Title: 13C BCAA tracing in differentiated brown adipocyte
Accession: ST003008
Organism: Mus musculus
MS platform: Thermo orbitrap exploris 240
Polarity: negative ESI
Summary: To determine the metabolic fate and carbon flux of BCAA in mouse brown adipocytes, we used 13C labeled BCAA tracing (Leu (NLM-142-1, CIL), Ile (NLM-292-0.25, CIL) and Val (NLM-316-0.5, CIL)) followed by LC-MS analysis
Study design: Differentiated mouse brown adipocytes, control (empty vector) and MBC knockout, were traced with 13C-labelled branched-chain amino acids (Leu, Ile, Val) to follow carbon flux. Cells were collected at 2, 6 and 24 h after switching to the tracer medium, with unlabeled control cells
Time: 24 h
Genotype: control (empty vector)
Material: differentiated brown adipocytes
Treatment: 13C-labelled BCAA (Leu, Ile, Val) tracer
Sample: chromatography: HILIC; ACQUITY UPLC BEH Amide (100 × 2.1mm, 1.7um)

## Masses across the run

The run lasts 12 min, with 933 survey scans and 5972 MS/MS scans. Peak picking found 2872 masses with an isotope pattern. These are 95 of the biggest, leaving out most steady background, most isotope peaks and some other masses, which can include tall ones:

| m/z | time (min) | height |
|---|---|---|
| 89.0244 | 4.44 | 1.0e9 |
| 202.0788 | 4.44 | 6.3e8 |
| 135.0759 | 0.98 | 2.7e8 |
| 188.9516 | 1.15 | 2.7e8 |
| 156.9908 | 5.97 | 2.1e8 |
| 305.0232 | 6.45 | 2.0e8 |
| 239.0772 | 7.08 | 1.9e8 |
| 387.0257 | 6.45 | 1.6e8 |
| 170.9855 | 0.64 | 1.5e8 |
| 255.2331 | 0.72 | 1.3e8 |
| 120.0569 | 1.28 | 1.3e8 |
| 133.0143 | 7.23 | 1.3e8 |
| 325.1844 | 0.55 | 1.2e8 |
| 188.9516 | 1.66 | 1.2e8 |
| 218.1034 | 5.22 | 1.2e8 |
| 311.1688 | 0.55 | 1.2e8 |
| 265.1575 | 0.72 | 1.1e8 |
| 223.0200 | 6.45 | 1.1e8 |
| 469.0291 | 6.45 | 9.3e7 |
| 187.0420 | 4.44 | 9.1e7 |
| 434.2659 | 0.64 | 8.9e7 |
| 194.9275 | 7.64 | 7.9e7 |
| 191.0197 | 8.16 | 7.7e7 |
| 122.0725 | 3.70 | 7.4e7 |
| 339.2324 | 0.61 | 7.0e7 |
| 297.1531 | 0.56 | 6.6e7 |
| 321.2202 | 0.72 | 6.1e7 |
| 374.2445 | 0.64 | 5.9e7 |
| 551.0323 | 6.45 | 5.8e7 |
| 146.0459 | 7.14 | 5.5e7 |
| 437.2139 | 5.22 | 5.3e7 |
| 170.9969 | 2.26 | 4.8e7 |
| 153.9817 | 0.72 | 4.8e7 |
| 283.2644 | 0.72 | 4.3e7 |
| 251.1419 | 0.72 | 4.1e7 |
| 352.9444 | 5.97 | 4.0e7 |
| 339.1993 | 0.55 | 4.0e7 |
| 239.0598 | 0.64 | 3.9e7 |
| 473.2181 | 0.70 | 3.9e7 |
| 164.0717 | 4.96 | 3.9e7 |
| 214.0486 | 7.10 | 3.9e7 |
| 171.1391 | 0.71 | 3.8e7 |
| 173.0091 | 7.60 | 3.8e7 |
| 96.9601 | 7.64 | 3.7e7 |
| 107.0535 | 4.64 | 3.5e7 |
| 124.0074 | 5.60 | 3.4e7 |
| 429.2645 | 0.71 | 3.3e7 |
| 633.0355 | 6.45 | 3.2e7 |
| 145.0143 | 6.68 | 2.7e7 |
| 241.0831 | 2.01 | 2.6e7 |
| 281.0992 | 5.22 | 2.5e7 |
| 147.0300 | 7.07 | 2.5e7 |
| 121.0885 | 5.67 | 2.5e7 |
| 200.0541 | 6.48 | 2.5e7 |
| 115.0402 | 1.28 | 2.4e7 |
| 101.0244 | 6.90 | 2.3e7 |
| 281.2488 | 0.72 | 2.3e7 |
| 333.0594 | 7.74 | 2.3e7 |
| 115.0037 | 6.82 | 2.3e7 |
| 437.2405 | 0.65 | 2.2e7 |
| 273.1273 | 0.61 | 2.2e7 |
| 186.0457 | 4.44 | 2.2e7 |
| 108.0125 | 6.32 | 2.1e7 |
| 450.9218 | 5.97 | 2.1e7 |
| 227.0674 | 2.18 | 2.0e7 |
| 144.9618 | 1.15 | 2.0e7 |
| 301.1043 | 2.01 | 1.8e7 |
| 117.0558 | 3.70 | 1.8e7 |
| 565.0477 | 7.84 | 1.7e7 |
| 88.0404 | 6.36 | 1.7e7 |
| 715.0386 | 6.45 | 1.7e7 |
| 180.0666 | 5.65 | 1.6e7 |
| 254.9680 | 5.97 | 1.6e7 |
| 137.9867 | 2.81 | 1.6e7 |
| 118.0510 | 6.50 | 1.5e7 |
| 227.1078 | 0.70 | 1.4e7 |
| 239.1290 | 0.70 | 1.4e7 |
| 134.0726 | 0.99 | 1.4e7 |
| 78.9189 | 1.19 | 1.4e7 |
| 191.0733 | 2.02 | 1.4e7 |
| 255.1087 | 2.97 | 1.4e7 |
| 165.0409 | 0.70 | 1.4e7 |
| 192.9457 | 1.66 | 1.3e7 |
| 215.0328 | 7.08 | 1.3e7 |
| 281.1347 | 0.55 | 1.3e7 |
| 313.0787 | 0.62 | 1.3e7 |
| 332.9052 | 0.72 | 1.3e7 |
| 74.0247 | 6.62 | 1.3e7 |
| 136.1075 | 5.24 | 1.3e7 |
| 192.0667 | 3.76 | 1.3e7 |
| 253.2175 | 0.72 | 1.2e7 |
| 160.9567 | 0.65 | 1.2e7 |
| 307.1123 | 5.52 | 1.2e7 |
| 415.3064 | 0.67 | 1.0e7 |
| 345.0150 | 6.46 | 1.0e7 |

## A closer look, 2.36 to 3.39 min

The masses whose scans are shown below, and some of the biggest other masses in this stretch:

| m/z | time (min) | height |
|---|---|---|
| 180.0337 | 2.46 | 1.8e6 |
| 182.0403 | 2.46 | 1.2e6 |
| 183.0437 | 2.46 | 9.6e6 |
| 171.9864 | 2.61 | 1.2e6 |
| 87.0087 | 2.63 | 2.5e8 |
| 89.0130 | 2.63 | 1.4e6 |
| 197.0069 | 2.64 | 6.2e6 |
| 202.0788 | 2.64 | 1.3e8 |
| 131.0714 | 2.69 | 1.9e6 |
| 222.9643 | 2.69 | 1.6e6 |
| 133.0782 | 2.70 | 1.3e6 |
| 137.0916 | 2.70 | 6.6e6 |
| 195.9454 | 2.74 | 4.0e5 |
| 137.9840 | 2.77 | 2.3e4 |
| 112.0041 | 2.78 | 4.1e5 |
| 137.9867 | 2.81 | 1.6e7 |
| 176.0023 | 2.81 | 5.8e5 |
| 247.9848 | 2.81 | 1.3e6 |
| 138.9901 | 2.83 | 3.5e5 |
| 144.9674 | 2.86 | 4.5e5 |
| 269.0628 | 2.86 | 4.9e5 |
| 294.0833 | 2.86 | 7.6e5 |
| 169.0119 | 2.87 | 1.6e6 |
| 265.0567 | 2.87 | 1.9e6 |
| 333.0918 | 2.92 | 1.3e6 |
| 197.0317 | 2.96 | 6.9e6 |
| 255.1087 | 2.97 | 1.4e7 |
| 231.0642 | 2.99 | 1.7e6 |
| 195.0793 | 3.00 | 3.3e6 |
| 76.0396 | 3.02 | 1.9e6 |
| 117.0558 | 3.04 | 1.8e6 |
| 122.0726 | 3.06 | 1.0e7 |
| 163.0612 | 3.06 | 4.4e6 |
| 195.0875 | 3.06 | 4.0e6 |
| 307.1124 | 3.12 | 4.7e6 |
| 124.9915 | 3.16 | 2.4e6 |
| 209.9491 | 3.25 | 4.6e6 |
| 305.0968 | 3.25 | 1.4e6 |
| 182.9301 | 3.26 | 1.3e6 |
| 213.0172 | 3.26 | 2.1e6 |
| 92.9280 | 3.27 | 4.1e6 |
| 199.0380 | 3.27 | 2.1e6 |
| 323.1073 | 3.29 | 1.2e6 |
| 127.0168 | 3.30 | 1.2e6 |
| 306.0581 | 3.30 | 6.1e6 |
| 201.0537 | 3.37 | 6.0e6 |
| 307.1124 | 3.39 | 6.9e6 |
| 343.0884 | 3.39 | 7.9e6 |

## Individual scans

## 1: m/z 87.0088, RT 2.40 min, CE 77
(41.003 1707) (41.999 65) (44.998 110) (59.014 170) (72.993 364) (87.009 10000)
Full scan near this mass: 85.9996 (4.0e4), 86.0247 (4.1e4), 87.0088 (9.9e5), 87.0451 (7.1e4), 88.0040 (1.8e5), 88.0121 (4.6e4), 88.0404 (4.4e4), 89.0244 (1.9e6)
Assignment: The ion is C3H3O3-. May be an in-source fragment. Confidence 1.00.
Fragment ions:
41.003: C2HO- (CH2O2 lost)
44.998: CHO2- (C2H2O lost)
59.014: C2H3O2- (CO lost)
72.993: C2HO3- (CH2 lost)
87.009: precursor

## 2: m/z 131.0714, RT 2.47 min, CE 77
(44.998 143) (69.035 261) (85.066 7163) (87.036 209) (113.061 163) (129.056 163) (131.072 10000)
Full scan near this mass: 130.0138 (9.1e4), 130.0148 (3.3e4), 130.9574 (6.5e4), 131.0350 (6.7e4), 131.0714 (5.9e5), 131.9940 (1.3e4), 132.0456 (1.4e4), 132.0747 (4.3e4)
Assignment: The ion is C6H11O3-. Confidence 1.00.
Fragment ions:
85.066: C5H9O- (CH2O2 lost)
131.072: precursor

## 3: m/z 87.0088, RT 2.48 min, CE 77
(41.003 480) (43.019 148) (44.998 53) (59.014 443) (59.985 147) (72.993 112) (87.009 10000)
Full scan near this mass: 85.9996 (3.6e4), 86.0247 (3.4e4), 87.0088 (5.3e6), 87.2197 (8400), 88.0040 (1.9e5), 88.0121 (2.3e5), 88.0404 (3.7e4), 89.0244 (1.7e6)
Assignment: The ion is C3H3O3-. May be an in-source fragment. Confidence 1.00.
Fragment ions:
41.003: C2HO- (CH2O2 lost)
43.019: C2H3O- (CO2 lost)
44.998: CHO2- (C2H2O lost)
59.014: C2H3O2- (CO lost)
72.993: C2HO3- (CH2 lost)
87.009: precursor

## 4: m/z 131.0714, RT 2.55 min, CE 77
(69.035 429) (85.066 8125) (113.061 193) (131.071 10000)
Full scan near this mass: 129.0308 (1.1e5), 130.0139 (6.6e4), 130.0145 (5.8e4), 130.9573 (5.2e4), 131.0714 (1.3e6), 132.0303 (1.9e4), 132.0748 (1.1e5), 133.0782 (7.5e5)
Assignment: The ion is C6H11O3-. Confidence 1.00.
Fragment ions:
69.035: C4H5O- (C2H6O2 lost)
85.066: C5H9O- (CH2O2 lost)
131.071: precursor

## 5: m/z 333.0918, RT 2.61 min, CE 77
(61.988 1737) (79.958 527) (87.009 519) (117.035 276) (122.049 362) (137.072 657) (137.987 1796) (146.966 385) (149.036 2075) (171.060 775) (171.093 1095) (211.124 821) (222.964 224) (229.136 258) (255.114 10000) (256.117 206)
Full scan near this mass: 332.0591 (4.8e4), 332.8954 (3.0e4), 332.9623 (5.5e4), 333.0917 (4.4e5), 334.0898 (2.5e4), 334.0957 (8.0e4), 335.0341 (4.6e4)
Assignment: The ion is C16H17N2O4S-. Confidence 0.99.
Fragment ions:
87.009: C3H3O3-
137.072: C7H9N2O- (C9H8O3S lost)
137.987: C2H4NO4S- (C14H13N lost)
149.036: C7H5N2O2- (C9H12O2S lost)
171.060: C7H11N2OS- (C9H6O3 lost)
171.093: C11H11N2- (C5H6O4S lost)
211.124: C14H15N2- (C2H2O4S lost)
255.114: C15H15N2O2- (CH2O2S lost)

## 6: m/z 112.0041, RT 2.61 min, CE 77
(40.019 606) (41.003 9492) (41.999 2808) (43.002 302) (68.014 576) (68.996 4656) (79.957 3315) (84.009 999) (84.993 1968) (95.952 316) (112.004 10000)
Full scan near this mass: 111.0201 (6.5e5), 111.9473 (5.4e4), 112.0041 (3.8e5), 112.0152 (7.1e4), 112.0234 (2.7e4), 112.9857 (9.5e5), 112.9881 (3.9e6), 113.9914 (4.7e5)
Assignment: The ion is C4H2NO3-. Confidence 1.00.
Fragment ions:
40.019: C2H2N- (C2O3 lost)
41.003: C2HO- (C2HNO2 lost)
41.999: CNO- (C3H2O2 lost)
68.014: C3H2NO- (CO2 lost)
84.009: C3H2NO2- (CO lost)
84.993: C3HO3- (HCN lost)
112.004: precursor

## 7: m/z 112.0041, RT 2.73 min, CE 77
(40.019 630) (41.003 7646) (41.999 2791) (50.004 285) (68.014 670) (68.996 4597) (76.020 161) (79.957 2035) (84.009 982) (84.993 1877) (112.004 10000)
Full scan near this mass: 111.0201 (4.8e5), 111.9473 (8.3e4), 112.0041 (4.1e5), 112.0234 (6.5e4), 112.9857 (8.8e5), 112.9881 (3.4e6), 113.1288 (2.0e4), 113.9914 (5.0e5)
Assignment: The ion is C4H2NO3-. Confidence 1.00.
Fragment ions:
40.019: C2H2N- (C2O3 lost)
41.003: C2HO- (C2HNO2 lost)
41.999: CNO- (C3H2O2 lost)
68.014: C3H2NO- (CO2 lost)
84.009: C3H2NO2- (CO lost)
84.993: C3HO3- (HCN lost)
112.004: precursor

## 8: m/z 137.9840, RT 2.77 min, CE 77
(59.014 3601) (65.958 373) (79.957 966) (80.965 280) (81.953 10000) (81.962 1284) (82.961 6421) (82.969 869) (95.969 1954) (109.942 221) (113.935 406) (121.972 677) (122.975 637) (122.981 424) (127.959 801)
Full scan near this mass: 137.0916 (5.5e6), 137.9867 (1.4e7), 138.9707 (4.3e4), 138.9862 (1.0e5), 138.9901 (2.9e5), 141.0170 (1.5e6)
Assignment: Reads as inorganic or metal-containing ion. Confidence 0.80.

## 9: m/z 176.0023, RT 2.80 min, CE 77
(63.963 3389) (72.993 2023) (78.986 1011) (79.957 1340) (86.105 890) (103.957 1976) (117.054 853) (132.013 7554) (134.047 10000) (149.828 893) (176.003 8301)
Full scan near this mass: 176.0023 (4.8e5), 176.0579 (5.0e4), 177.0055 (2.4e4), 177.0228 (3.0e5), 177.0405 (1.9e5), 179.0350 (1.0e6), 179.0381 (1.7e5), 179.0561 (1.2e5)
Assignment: Ion C5H6NO4S-, likely [M-H]- of C5H7NO4S; structure open. Confidence 0.97.
Possible structures for C5H7NO4S [M-H]- (probability):
2-(1-cyanoethylsulfonyl)acetic acid, CC(C#N)S(=O)(=O)CC(=O)O: 0.43
2-(2-cyanoethylsulfonyl)acetic acid, N#CCCS(=O)(=O)CC(=O)O: 0.13
4-methyl-1,1-dioxo-1,4-thiazinane-3,5-dione, CN1C(=O)CS(=O)(=O)CC1=O: 0.08
Tidiacic, O=C(O)C1CSC(C(=O)O)N1: 0.03
not listed: 0.33
Fragment ions:
72.993: C2HO3- (C3H5NOS lost)
78.986: CH3O2S- (C4H3NO2 lost)
132.013: C4H6NO2S- (CO2 lost)
176.003: precursor

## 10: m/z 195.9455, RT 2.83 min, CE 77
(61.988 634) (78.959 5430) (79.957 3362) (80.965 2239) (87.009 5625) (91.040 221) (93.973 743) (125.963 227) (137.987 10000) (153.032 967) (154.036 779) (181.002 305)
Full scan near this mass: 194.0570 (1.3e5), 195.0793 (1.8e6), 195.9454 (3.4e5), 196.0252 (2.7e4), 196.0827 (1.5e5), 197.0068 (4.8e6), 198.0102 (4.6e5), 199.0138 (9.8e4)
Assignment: Reads as salt cluster ion (C2H4NO4SClNa-). Confidence 0.86.

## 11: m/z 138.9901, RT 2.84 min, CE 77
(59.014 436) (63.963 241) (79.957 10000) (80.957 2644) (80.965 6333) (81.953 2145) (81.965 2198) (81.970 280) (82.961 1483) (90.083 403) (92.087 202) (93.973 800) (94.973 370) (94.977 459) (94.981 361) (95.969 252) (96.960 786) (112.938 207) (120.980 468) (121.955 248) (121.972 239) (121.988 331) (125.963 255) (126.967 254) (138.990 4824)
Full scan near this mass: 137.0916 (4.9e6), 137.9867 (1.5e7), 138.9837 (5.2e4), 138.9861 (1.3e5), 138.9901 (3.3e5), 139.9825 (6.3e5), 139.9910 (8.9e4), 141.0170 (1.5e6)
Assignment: Ion C2H4NO4S-, likely [M-H]- of C2H5NO4S; structure open. Confidence 0.92. Likely class: Organic sulfonic acids and derivatives. The selected precursor is its M+1 isotope peak.

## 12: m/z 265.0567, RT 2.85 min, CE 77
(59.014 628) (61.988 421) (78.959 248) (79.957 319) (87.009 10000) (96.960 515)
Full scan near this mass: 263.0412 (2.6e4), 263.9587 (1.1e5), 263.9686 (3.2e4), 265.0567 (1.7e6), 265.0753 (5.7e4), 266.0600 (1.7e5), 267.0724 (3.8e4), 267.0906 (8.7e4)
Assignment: Tentative composition C9H13O9-. Confidence 0.79.
Possible structures for C9H14O9 [M-H]- (probability):
CC(=O)C(=O)OC1(O)OC(CO)C(O)C(O)C1O: 0.27
not listed: 0.73
Fragment ions:
59.014: C2H3O2-
87.009: C3H3O3- (C6H10O6 lost)

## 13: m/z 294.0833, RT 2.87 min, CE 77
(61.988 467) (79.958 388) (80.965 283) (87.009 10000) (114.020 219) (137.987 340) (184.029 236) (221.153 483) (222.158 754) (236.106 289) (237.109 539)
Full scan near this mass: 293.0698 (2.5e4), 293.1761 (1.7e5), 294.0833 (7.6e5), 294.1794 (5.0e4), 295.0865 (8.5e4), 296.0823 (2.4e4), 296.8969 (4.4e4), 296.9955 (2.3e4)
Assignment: Tentative formulas, best first: C10H16NO9-, score 0.74. The first would be C10H17NO9 as [M-H]-. Fragments with one fitting formula: 87.009 C3H3O3-.

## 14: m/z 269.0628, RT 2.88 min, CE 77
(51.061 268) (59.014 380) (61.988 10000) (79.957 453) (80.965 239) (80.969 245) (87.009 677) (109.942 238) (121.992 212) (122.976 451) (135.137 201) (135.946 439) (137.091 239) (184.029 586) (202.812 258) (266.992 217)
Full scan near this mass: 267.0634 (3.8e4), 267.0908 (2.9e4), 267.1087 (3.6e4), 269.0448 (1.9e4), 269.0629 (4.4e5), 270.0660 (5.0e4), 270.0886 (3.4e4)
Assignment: Tentative formulas, best first: C7H13N2O9-, score 0.37. Fragments with one fitting formula: 87.009 C3H3O3-.

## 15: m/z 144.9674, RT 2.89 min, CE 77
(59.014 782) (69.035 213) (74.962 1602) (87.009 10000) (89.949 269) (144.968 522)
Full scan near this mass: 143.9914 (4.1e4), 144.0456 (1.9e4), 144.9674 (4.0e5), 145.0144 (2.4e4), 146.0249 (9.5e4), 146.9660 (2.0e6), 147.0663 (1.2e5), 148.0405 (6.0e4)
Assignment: Unknown.

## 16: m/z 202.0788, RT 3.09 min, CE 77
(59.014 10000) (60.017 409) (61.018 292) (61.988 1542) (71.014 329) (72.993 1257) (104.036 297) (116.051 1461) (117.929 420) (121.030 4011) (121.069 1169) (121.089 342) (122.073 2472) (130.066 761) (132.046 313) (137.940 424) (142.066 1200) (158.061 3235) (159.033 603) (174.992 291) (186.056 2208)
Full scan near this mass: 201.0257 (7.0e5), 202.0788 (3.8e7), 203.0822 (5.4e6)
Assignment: Fragments with one fitting formula: 122.073 C6H8N3-.

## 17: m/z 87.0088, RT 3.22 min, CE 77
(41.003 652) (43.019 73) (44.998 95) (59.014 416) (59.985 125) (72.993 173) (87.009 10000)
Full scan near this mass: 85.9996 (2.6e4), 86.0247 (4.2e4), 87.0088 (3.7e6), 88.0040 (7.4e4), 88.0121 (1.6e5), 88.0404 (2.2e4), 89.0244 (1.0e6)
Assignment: The ion is C3H3O3-. Confidence 1.00.
Fragment ions:
41.003: C2HO- (CH2O2 lost)
43.019: C2H3O- (CO2 lost)
44.998: CHO2- (C2H2O lost)
59.014: C2H3O2- (CO lost)
72.993: C2HO3- (CH2 lost)
87.009: precursor

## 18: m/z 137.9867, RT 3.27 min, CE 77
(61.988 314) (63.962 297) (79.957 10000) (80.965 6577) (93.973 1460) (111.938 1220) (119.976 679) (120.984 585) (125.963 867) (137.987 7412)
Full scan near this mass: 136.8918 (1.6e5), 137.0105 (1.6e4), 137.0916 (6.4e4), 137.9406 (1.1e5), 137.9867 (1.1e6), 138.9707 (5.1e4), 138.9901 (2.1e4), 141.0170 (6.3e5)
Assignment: [M-H]- of C2H5NO4S; best candidate, uncertain: 2-nitrosoethanesulfonic acid, O=NCCS(=O)(=O)O. Confidence 0.52.
Possible structures for C2H5NO4S [M-H]- (probability):
2-nitrosoethanesulfonic acid, O=NCCS(=O)(=O)O: 0.52
not listed: 0.48
Fragment ions:
80.965: HO3S- (C2H3NO lost)
119.976: C2H2NO3S- (H2O lost)
137.987: precursor

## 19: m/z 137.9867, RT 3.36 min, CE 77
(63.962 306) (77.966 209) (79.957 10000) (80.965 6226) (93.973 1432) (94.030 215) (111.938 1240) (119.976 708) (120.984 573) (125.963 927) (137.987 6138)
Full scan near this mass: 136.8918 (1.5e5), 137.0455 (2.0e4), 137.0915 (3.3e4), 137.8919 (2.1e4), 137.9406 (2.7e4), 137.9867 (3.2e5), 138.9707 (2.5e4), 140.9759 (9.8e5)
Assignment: [M-H]- of C2H5NO4S; best candidate, uncertain: 2-nitrosoethanesulfonic acid, O=NCCS(=O)(=O)O. Confidence 0.52.
Possible structures for C2H5NO4S [M-H]- (probability):
2-nitrosoethanesulfonic acid, O=NCCS(=O)(=O)O: 0.52
not listed: 0.48
Fragment ions:
80.965: HO3S- (C2H3NO lost)
119.976: C2H2NO3S- (H2O lost)
137.987: precursor

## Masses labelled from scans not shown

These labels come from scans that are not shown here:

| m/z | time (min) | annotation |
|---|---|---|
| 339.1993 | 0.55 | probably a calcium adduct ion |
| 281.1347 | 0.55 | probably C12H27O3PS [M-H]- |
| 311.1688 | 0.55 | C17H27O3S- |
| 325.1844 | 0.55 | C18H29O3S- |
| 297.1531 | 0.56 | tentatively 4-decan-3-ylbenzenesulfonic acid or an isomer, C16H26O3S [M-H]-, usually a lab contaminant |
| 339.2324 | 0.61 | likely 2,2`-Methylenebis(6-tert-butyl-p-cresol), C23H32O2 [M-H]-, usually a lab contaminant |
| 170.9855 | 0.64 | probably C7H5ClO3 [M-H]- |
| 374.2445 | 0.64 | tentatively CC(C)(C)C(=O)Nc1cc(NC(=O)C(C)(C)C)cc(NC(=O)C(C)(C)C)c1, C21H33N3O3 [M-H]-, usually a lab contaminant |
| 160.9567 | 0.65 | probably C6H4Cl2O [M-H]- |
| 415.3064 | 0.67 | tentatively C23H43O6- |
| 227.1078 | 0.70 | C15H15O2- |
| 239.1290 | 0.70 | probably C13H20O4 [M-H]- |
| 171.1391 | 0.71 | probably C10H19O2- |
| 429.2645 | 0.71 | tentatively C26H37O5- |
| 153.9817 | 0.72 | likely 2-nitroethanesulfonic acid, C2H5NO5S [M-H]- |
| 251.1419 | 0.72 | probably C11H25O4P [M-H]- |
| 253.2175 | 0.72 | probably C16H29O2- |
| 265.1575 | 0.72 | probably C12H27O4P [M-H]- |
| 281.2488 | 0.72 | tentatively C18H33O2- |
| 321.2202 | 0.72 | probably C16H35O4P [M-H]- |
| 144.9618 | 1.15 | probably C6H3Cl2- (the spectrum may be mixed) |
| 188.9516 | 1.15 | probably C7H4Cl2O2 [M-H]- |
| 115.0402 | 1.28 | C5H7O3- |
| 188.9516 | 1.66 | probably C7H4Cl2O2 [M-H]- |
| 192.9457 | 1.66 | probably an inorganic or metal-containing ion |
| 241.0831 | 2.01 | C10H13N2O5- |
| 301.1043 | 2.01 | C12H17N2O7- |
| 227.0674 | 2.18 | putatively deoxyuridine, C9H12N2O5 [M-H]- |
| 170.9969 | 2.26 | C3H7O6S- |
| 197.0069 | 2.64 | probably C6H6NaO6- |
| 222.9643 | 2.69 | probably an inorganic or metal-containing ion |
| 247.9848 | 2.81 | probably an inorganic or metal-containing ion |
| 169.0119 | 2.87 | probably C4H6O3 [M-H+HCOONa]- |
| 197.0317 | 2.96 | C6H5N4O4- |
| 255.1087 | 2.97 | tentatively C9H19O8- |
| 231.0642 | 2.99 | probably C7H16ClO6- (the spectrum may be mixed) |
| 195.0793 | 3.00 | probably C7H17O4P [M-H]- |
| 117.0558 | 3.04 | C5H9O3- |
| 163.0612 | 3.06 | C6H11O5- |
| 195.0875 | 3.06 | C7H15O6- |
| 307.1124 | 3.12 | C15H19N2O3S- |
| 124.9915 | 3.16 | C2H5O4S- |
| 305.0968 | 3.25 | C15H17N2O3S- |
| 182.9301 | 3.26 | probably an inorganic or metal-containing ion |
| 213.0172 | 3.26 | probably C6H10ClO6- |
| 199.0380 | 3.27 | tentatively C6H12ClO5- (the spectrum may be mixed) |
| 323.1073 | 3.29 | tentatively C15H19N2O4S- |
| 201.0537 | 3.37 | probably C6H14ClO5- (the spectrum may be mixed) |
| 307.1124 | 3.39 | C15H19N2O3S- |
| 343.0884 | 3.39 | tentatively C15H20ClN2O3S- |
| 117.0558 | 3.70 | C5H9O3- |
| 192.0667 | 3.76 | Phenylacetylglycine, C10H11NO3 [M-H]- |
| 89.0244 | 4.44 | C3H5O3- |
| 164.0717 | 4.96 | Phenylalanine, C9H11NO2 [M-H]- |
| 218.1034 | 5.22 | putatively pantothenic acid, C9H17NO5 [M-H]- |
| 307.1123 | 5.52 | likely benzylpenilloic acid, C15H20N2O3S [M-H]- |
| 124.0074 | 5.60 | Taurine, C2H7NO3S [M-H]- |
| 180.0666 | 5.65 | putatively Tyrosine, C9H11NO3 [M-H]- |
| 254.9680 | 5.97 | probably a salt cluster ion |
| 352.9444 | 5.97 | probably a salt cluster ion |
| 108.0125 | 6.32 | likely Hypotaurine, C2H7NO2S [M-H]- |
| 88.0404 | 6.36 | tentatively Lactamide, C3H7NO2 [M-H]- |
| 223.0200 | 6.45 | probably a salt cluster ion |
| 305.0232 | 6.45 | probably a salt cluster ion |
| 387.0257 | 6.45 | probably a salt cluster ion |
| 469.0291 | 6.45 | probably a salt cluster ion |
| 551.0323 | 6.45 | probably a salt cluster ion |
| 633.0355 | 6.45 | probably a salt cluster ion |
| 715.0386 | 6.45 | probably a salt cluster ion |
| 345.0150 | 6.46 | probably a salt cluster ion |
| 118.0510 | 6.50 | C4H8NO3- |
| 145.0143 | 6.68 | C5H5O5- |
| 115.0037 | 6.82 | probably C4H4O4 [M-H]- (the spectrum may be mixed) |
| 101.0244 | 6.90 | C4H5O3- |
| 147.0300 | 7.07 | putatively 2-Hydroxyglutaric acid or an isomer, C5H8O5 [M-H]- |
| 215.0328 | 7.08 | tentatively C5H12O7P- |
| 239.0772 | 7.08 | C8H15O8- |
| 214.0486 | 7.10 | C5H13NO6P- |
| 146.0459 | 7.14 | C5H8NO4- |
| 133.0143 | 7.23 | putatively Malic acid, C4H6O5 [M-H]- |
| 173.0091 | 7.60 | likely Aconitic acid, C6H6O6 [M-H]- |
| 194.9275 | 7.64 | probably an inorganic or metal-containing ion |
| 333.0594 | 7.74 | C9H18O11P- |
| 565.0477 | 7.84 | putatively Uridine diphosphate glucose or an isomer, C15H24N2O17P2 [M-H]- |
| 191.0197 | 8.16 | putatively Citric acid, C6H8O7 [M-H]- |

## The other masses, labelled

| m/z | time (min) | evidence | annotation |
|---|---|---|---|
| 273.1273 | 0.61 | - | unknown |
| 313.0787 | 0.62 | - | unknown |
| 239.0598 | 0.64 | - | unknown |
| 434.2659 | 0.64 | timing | probably [M+CH3COO]- of the molecule that gives 374.2445 (C21H33N3O3), usually a lab contaminant |
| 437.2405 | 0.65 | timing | probably [M+NO3]- of the molecule that gives 374.2445 (C21H33N3O3), usually a lab contaminant |
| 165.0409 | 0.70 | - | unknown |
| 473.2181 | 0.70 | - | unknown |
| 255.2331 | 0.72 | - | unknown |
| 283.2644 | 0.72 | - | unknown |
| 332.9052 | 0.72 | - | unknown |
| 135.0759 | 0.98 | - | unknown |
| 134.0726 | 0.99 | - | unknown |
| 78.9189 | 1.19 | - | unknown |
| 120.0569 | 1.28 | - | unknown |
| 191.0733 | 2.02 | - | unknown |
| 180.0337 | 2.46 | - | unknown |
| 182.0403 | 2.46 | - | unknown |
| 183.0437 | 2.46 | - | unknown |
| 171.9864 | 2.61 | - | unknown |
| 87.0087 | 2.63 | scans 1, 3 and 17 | C3H3O3- |
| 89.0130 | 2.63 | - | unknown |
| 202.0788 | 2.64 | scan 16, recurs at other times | unknown (perhaps background, or a peak's tail) |
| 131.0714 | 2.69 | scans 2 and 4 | C6H11O3- |
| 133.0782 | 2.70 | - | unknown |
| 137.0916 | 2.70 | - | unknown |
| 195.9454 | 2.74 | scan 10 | probably a salt cluster ion |
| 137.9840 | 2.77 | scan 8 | probably an inorganic or metal-containing ion |
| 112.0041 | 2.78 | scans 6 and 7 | C4H2NO3- |
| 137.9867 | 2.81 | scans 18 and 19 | tentatively 2-nitrosoethanesulfonic acid, C2H5NO4S [M-H]- |
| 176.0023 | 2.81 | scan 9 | probably C5H7NO4S [M-H]- |
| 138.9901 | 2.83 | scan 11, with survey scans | probably an isotope peak of 137.9867 |
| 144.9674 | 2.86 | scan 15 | unknown |
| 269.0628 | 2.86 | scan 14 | unknown |
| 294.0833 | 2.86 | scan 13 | unknown |
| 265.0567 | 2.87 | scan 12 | tentatively C9H13O9- |
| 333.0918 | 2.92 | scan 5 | C16H17N2O4S- |
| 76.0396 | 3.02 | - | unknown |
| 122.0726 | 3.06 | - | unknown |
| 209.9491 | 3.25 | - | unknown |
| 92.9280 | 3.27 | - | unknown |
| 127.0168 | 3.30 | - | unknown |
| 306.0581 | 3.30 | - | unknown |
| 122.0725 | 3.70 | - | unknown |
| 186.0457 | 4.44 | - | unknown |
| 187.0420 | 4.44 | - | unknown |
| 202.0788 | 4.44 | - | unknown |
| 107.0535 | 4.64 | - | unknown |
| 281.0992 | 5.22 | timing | probably [M+NO3]- of the molecule that gives 218.1034 (putatively pantothenic acid) |
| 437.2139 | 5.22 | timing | probably [2M-H]- of the molecule that gives 218.1034 (putatively pantothenic acid) |
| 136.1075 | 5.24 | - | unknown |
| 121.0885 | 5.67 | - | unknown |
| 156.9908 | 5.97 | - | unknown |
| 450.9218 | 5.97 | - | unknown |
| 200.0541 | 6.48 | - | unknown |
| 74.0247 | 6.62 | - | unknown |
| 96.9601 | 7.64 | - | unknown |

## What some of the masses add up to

- At 0.64 min, 3 masses probably come from one molecule, tentatively CC(C)(C)C(=O)Nc1cc(NC(=O)C(C)(C)C)cc(NC(=O)C(C)(C)C)c1 (C21H33N3O3), usually a lab contaminant: 374.2445 [M-H]-, 434.2659 [M+CH3COO]- and 437.2405 [M+NO3]-.
- At 5.22 min, 3 masses probably come from one molecule, putatively pantothenic acid (C9H17NO5): 218.1034 [M-H]-, 281.0992 [M+NO3]- and 437.2139 [2M-H]-.